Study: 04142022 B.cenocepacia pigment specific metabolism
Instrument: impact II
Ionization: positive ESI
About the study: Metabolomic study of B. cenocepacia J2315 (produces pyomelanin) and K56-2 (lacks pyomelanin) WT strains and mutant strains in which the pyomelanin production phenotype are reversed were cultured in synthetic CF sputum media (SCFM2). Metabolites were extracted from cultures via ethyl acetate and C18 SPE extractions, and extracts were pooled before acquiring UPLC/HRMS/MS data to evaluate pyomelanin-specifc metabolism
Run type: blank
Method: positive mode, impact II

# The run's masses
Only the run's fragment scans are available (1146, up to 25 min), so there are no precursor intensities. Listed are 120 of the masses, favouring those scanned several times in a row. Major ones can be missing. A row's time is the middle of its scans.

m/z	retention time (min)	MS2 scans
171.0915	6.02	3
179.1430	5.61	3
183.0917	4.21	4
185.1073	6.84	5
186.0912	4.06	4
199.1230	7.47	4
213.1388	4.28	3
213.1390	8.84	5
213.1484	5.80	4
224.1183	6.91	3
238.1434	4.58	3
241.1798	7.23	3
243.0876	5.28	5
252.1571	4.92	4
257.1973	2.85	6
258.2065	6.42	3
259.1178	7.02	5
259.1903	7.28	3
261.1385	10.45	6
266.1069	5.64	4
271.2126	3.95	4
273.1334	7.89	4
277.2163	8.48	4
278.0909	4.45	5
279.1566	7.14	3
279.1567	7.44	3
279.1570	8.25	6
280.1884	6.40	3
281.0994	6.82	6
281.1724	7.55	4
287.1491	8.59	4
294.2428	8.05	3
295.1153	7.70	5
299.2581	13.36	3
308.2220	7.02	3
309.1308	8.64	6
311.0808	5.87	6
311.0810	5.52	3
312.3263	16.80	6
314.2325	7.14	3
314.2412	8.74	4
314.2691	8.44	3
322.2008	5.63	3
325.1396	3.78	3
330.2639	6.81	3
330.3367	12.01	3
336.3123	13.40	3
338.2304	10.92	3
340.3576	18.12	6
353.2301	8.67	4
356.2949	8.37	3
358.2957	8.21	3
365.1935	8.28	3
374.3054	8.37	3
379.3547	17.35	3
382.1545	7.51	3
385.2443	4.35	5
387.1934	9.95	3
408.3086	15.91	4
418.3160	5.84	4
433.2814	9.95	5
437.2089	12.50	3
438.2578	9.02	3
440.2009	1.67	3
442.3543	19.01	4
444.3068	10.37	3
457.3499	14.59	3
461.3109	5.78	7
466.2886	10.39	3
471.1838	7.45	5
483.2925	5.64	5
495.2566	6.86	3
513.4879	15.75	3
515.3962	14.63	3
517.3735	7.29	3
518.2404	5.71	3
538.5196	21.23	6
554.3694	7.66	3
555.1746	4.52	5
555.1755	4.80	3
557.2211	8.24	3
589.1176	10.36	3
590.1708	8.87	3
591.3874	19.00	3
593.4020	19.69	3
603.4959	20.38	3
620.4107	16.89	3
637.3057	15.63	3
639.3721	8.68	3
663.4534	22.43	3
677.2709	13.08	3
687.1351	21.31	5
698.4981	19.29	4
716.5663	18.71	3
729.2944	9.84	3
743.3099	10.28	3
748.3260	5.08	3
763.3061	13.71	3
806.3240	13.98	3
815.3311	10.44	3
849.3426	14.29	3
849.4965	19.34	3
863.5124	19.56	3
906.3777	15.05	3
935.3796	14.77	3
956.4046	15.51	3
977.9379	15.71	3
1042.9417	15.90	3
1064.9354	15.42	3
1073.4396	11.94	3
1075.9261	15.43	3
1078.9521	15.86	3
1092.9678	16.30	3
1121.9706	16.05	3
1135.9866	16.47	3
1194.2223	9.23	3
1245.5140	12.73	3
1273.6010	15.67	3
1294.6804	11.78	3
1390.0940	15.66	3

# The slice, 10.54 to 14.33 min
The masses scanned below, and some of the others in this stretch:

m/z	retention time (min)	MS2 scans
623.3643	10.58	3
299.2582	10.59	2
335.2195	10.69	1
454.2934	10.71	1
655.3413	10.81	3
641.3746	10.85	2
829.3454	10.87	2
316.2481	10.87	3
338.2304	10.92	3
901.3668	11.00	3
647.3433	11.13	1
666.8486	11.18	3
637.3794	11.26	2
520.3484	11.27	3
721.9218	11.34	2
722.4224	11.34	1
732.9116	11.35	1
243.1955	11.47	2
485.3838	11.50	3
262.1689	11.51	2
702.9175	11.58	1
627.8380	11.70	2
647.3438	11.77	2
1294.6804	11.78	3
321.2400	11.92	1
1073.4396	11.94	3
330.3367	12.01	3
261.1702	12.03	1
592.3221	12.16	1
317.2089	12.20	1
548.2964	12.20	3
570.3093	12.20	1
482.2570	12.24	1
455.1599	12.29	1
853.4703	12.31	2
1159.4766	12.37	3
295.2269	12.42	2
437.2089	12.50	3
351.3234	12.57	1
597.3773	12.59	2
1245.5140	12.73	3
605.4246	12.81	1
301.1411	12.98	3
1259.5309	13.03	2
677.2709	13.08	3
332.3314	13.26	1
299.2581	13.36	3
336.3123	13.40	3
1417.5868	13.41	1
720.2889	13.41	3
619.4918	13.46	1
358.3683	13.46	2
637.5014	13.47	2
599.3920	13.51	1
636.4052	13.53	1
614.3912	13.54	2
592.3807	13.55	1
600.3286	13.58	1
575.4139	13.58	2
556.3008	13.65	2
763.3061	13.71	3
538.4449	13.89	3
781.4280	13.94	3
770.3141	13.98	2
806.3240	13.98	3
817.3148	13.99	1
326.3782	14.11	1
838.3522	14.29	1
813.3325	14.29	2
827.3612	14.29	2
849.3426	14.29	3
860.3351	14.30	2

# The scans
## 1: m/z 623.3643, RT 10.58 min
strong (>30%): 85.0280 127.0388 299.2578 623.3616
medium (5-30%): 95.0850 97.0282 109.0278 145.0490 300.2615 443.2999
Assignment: Neutral losses: C6H12O6 to 443.2999, C12H20O10 to 299.2578. Tentative composition C30H55O13+.

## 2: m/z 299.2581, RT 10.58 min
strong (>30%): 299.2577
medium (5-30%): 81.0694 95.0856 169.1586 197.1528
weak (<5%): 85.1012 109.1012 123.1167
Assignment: Composition C18H35O3+; not identified further. (p = 0.99)

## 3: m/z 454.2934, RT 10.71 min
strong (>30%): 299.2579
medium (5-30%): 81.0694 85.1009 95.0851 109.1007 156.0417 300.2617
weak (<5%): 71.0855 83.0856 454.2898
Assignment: Composition C21H45NO7P+; not identified further. (p = 0.98)

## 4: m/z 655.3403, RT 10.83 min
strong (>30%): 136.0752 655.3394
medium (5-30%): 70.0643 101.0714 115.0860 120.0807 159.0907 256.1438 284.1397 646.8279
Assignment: Fragments with one fitting formula: 136.0752 C8H10NO+, 120.0807 C8H10N+, 115.0860 C5H11N2O+. Often a marker: 136.0752 (tyrosine immonium), 120.0807 (phenylalanine immonium); isomers are possible.

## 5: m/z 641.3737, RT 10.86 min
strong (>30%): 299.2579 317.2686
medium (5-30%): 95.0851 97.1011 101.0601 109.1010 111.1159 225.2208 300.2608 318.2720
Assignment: Neutral losses: C12H20O10 to 317.2686. Tentative composition C30H57O14+.

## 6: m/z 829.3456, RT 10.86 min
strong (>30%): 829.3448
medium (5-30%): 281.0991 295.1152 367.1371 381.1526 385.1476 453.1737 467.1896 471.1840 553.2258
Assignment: Tentative composition C37H58NaO19+. (p = 0.59)

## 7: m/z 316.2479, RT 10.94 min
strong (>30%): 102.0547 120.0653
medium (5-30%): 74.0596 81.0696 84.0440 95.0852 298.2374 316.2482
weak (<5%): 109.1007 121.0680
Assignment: Composition C17H34NO4+; not identified further. (p = 1.00) Class: Carboxylic acids and derivatives.

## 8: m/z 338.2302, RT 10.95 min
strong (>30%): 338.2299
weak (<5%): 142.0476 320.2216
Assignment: Tentative composition C17H33NNaO4+. (p = 0.73).
Candidates for C17H33NO4 [M+Na]+, with the chance of each: 2-(dodecylamino)pentanedioic acid, CCCCCCCCCCCCNC(CCC(=O)O)C(=O)O (0.09) | 3-hydroxy-2-(tetradecanoylamino)propanoic acid, CCCCCCCCCCCCCC(=O)NC(CO)C(=O)O (0.03) | other (0.88)

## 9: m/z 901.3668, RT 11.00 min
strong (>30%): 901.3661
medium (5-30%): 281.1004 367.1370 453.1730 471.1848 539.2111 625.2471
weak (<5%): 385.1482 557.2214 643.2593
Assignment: Likely CC(O)CC(=O)OC(C)CC(=O)OC(C)CC(=O)OC(C)CC(=O)OC(C)CC(=O)OC(C)CC(=O)OC(C)CC(=O)OC(C)CC(=O)OC(C)CC(=O)OC(C)CC(=O)O (C40H62O21, [M+Na]+). (p = 0.75). Class: Carboxylic acids and derivatives.
Candidates for C40H62O21 [M+Na]+, with the chance of each: CC(O)CC(=O)OC(C)CC(=O)OC(C)CC(=O)OC(C)CC(=O)OC(C)CC(=O)OC(C)CC(=O)OC(C)CC(=O)OC(C)CC(=O)OC(C)CC(=O)OC(C)CC(=O)O (0.75) | other (0.25)

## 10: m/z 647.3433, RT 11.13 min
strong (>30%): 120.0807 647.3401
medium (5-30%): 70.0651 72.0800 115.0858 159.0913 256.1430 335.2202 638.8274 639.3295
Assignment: Fragments with one fitting formula: 159.0913 C10H11N2+, 120.0807 C8H10N+, 70.0651 C4H8N+. Often a marker: 159.0913 (tryptophan immonium), 120.0807 (phenylalanine immonium); isomers are possible.

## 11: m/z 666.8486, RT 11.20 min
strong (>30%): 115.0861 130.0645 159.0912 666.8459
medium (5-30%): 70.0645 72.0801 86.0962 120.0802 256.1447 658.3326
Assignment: Fragments with one fitting formula: 159.0912 C10H11N2+, 130.0645 C9H8N+, 120.0802 C8H10N+, 115.0861 C5H11N2O+, 70.0645 C4H8N+. Often a marker: 159.0912 (tryptophan immonium), 130.0645 (indole methylene), 120.0802 (phenylalanine immonium); isomers are possible.

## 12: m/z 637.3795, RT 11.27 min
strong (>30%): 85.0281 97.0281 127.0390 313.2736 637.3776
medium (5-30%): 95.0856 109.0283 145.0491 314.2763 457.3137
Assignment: Neutral losses: C12H20O10 to 313.2736. Tentative composition C31H57O13+.

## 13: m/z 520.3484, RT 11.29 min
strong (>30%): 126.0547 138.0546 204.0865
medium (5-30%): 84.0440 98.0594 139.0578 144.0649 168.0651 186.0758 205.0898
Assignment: Fragments with one fitting formula: 168.0651 C8H10NO3+, 144.0649 C6H10NO3+, 138.0546 C7H8NO2+, 126.0547 C6H8NO2+, 84.0440 C4H6NO+.

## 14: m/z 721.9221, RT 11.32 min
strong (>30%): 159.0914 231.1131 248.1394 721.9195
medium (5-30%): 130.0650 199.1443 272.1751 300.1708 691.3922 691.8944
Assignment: Fragments with one fitting formula: 159.0914 C10H11N2+, 130.0650 C9H8N+. Often a marker: 159.0914 (tryptophan immonium); isomers are possible.

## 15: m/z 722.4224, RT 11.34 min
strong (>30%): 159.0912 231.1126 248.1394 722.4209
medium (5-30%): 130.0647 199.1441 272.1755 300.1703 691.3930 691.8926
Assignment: Fragments with one fitting formula: 159.0912 C10H11N2+, 130.0647 C9H8N+. Often a marker: 159.0912 (tryptophan immonium); isomers are possible.

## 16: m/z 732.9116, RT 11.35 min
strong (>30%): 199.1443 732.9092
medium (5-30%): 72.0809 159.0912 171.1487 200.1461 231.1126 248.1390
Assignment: Fragments with one fitting formula: 171.1487 C9H19N2O+, 159.0912 C10H11N2+, 72.0809 C4H10N+. Often a marker: 159.0912 (tryptophan immonium); isomers are possible.

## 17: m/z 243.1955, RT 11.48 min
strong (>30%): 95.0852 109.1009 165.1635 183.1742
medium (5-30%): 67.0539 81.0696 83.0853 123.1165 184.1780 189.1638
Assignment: Composition C14H27O3+; not identified further. (p = 1.00)

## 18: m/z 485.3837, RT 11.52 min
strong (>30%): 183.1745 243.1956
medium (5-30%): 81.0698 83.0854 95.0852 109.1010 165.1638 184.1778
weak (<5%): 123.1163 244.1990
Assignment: Tentative composition C28H53O6+. (p = 0.89).
Candidates for C14H26O3 [2M+H]+, with the chance of each: [(Z)-12-hydroxydodec-9-enyl] acetate, CC(=O)OCCCCCCCCC=CCCO (0.06) | CC(=O)CCCCCCCCCCOC(C)=O (in silico) (0.05) | other (0.89)

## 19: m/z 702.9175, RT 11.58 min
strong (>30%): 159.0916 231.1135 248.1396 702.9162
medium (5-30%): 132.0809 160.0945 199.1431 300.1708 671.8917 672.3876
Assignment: Fragments with one fitting formula: 159.0916 C10H11N2+, 132.0809 C9H10N+. Often a marker: 159.0916 (tryptophan immonium); isomers are possible.

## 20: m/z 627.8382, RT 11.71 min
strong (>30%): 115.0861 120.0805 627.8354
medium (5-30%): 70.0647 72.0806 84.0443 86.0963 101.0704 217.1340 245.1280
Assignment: Fragments with one fitting formula: 120.0805 C8H10N+, 115.0861 C5H11N2O+, 101.0704 C4H9N2O+, 72.0806 C4H10N+, 70.0647 C4H8N+. Often a marker: 120.0805 (phenylalanine immonium), 70.0647 (proline immonium); isomers are possible.

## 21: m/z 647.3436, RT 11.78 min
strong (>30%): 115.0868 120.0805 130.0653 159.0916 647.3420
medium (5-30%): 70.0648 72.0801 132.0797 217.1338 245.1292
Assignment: Fragments with one fitting formula: 159.0916 C10H11N2+, 130.0653 C9H8N+, 120.0805 C8H10N+, 115.0868 C5H11N2O+, 72.0801 C4H10N+. Often a marker: 159.0916 (tryptophan immonium), 130.0653 (indole methylene), 120.0805 (phenylalanine immonium); isomers are possible.

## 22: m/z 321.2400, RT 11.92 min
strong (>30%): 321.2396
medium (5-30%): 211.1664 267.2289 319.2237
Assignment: Tentative composition C18H34NaO3+. (p = 0.81).
Candidates for C18H34O3 [M+Na]+, with the chance of each: methyl 10-oxoheptadecanoate, CCCCCCCC(=O)CCCCCCCCC(=O)OC (0.22) | CCCCCCCCCC(=O)CCCCCCC(=O)OC (0.10) | other (0.68)

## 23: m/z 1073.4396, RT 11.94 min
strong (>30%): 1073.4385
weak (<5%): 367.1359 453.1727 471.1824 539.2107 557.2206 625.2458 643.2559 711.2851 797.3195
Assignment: Ion C48H74NaO25+, likely [M+Na]+ of C48H74O25; structure open. (p = 0.85).
Candidates for C48H74O25 [M+Na]+, with the chance of each: CC(O)CC(=O)OC(C)CC(=O)OC(C)CC(=O)OC(C)CC(=O)OC(C)CC(=O)OC(C)CC(=O)OC(C)CC(=O)OC(C)CC(=O)OC(C)CC(=O)OC(C)CC(=O)OC(C)CC(=O)OC(C)CC(=O)O (in silico) (0.15) | other (0.85)

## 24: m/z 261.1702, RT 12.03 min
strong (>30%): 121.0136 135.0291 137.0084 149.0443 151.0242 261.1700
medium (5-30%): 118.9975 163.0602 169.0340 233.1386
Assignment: Neutral losses: C2H4 to 233.1386. Fragments with one fitting formula: 163.0602 C6H11O5+, 149.0443 C5H9O5+. Often a marker: 163.0602 (hexose oxonium); isomers are possible.

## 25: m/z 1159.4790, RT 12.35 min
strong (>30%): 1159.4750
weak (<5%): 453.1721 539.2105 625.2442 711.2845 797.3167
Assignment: Ion C52H80NaO27+, likely [M+Na]+ of C52H80O27; structure open. This scan alone may not settle the call. (p = 0.78).
Candidates for C52H80O27 [M+Na]+, with the chance of each: CC(O)CC(=O)OC(C)CC(=O)OC(C)CC(=O)OC(C)CC(=O)OC(C)CC(=O)OC(C)CC(=O)OC(C)CC(=O)OC(C)CC(=O)OC(C)CC(=O)OC(C)CC(=O)OC(C)CC(=O)OC(C)CC(=O)OC(C)CC(=O)O (in silico) (0.12) | other (0.88)

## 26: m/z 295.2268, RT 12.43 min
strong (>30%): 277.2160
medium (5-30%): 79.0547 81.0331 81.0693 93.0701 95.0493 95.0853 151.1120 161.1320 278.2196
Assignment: Neutral losses: H2O to 277.2160. Ion C18H31O3+, likely [M+H]+ of C18H30O3; structure open. (p = 0.95) Class: Fatty Acyls.

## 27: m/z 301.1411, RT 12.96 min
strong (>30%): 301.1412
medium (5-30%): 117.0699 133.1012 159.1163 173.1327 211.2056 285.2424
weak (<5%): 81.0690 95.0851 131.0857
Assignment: Ion C16H22NaO4+, likely [M+Na]+ of C16H22O4; structure open. (p = 0.72)

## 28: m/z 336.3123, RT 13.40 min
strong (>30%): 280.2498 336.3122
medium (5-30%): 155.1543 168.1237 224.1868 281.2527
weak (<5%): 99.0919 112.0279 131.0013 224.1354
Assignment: Neutral losses: C4H8 to 280.2498. Tentatively 2-N,2-N,4-N,4-N-tetrabutyl-1,3,5-triazine-2,4-diamine, CCCCN(CCCC)c1ncnc(N(CCCC)CCCC)n1 (C19H37N5, [M+H]+). (p = 0.60).
Candidates for C19H37N5 [M+H]+, with the chance of each: 2-N,2-N,4-N,4-N-tetrabutyl-1,3,5-triazine-2,4-diamine, CCCCN(CCCC)c1ncnc(N(CCCC)CCCC)n1 (0.60) | CC(C)CN(CC(C)C)c1ncnc(N(CC(C)C)CC(C)C)n1 (in silico) (0.03) | other (0.37)

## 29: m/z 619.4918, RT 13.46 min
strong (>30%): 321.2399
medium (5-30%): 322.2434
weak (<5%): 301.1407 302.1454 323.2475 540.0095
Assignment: Tentative composition C36H68NaO6+. (p = 0.82)

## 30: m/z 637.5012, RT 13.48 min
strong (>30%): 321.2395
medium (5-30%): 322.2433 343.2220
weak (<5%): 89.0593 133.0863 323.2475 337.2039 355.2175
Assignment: Tentative composition C36H70NaO7+. This ion alone may not settle the call. (p = 0.73)

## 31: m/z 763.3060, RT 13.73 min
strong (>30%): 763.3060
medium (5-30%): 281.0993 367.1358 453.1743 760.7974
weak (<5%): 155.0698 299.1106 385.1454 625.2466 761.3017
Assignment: Fragments with one fitting formula: 155.0698 C8H11O3+.

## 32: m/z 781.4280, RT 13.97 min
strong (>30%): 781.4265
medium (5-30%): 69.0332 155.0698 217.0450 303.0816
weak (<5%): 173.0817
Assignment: Fragments with one fitting formula: 173.0817 C9H9N4+, 155.0698 C8H11O3+, 69.0332 C4H5O+.

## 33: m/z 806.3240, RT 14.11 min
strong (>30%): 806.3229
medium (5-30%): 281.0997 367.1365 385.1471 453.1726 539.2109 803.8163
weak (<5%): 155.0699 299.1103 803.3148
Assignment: Fragments with one fitting formula: 155.0699 C8H11O3+.

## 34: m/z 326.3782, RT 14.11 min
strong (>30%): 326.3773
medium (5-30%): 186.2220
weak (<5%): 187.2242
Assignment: [M]+ of C22H48N: Didecyl-dimethylammonium, CCCCCCCCCC[N+](C)(C)CCCCCCCCCC, or an isomer much like it. (p = 0.96)

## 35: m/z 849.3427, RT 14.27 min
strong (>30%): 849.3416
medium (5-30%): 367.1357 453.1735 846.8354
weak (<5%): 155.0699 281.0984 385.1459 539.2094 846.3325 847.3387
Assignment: Fragments with one fitting formula: 155.0699 C8H11O3+.

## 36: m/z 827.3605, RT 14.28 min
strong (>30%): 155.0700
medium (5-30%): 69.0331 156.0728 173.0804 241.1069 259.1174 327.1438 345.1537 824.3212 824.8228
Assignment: Fragments with one fitting formula: 155.0700 C8H11O3+, 69.0331 C4H5O+.

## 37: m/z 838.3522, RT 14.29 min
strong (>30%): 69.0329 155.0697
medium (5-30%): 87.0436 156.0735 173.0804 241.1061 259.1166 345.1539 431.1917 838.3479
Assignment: Fragments with one fitting formula: 173.0804 C8H13O4+, 155.0697 C8H11O3+, 87.0436 C4H7O2+, 69.0329 C4H5O+.

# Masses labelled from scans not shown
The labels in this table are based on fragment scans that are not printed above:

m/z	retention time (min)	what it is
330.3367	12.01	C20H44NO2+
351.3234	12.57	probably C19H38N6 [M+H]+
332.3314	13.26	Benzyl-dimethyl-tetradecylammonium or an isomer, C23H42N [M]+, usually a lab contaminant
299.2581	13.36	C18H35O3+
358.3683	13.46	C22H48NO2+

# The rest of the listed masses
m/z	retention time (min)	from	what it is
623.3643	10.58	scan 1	tentatively C30H55O13+
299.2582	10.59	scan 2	C18H35O3+
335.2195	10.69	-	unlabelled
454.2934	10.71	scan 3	C21H45NO7P+
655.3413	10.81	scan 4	unlabelled
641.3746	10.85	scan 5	tentatively C30H57O14+
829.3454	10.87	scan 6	tentatively C37H58NaO19+
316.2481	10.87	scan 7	C17H34NO4+
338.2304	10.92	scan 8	tentatively C17H33NNaO4+
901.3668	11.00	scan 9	likely CC(O)CC(=O)OC(C)CC(=O)OC(C)CC(=O)OC(C)CC(=O)OC(C)CC(=O)OC(C)CC(=O)OC(C)CC(=O)OC(C)CC(=O)OC(C)CC(=O)OC(C)CC(=O)O, C40H62O21 [M+Na]+
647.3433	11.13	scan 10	unlabelled
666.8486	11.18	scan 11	unlabelled
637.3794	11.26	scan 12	tentatively C31H57O13+
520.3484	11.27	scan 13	unlabelled
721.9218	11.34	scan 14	unlabelled
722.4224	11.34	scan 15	unlabelled
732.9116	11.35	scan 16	unlabelled
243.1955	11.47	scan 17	C14H27O3+
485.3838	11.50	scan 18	tentatively C28H53O6+
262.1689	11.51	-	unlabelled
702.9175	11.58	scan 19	unlabelled
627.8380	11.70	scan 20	unlabelled
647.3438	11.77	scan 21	unlabelled
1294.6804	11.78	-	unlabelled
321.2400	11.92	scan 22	tentatively C18H34NaO3+
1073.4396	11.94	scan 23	probably C48H74O25 [M+Na]+
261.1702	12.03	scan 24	unlabelled
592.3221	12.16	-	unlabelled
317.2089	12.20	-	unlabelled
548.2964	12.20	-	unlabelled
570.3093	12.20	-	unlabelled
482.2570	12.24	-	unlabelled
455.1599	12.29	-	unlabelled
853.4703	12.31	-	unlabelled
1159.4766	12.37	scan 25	probably C52H80O27 [M+Na]+
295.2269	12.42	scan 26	probably C18H30O3 [M+H]+
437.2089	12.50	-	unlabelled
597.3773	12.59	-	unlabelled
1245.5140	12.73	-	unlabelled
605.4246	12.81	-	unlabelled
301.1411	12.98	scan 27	probably C16H22O4 [M+Na]+
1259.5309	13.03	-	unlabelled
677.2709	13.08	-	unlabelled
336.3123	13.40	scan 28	tentatively 2-N,2-N,4-N,4-N-tetrabutyl-1,3,5-triazine-2,4-diamine, C19H37N5 [M+H]+, usually a lab contaminant
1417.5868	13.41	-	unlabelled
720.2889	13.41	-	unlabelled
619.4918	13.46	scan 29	tentatively C36H68NaO6+
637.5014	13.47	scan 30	tentatively C36H70NaO7+
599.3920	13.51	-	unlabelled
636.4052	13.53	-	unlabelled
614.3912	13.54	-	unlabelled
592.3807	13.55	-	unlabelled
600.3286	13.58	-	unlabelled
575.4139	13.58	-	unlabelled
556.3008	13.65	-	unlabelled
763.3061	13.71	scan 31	unlabelled
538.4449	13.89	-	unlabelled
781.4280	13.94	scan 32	unlabelled
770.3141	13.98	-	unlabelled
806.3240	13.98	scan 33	unlabelled
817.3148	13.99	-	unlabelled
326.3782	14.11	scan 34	Didecyl-dimethylammonium or an isomer, C22H48N [M]+, usually a lab contaminant
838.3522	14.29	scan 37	unlabelled
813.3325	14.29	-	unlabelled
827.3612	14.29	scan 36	unlabelled
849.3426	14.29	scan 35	unlabelled
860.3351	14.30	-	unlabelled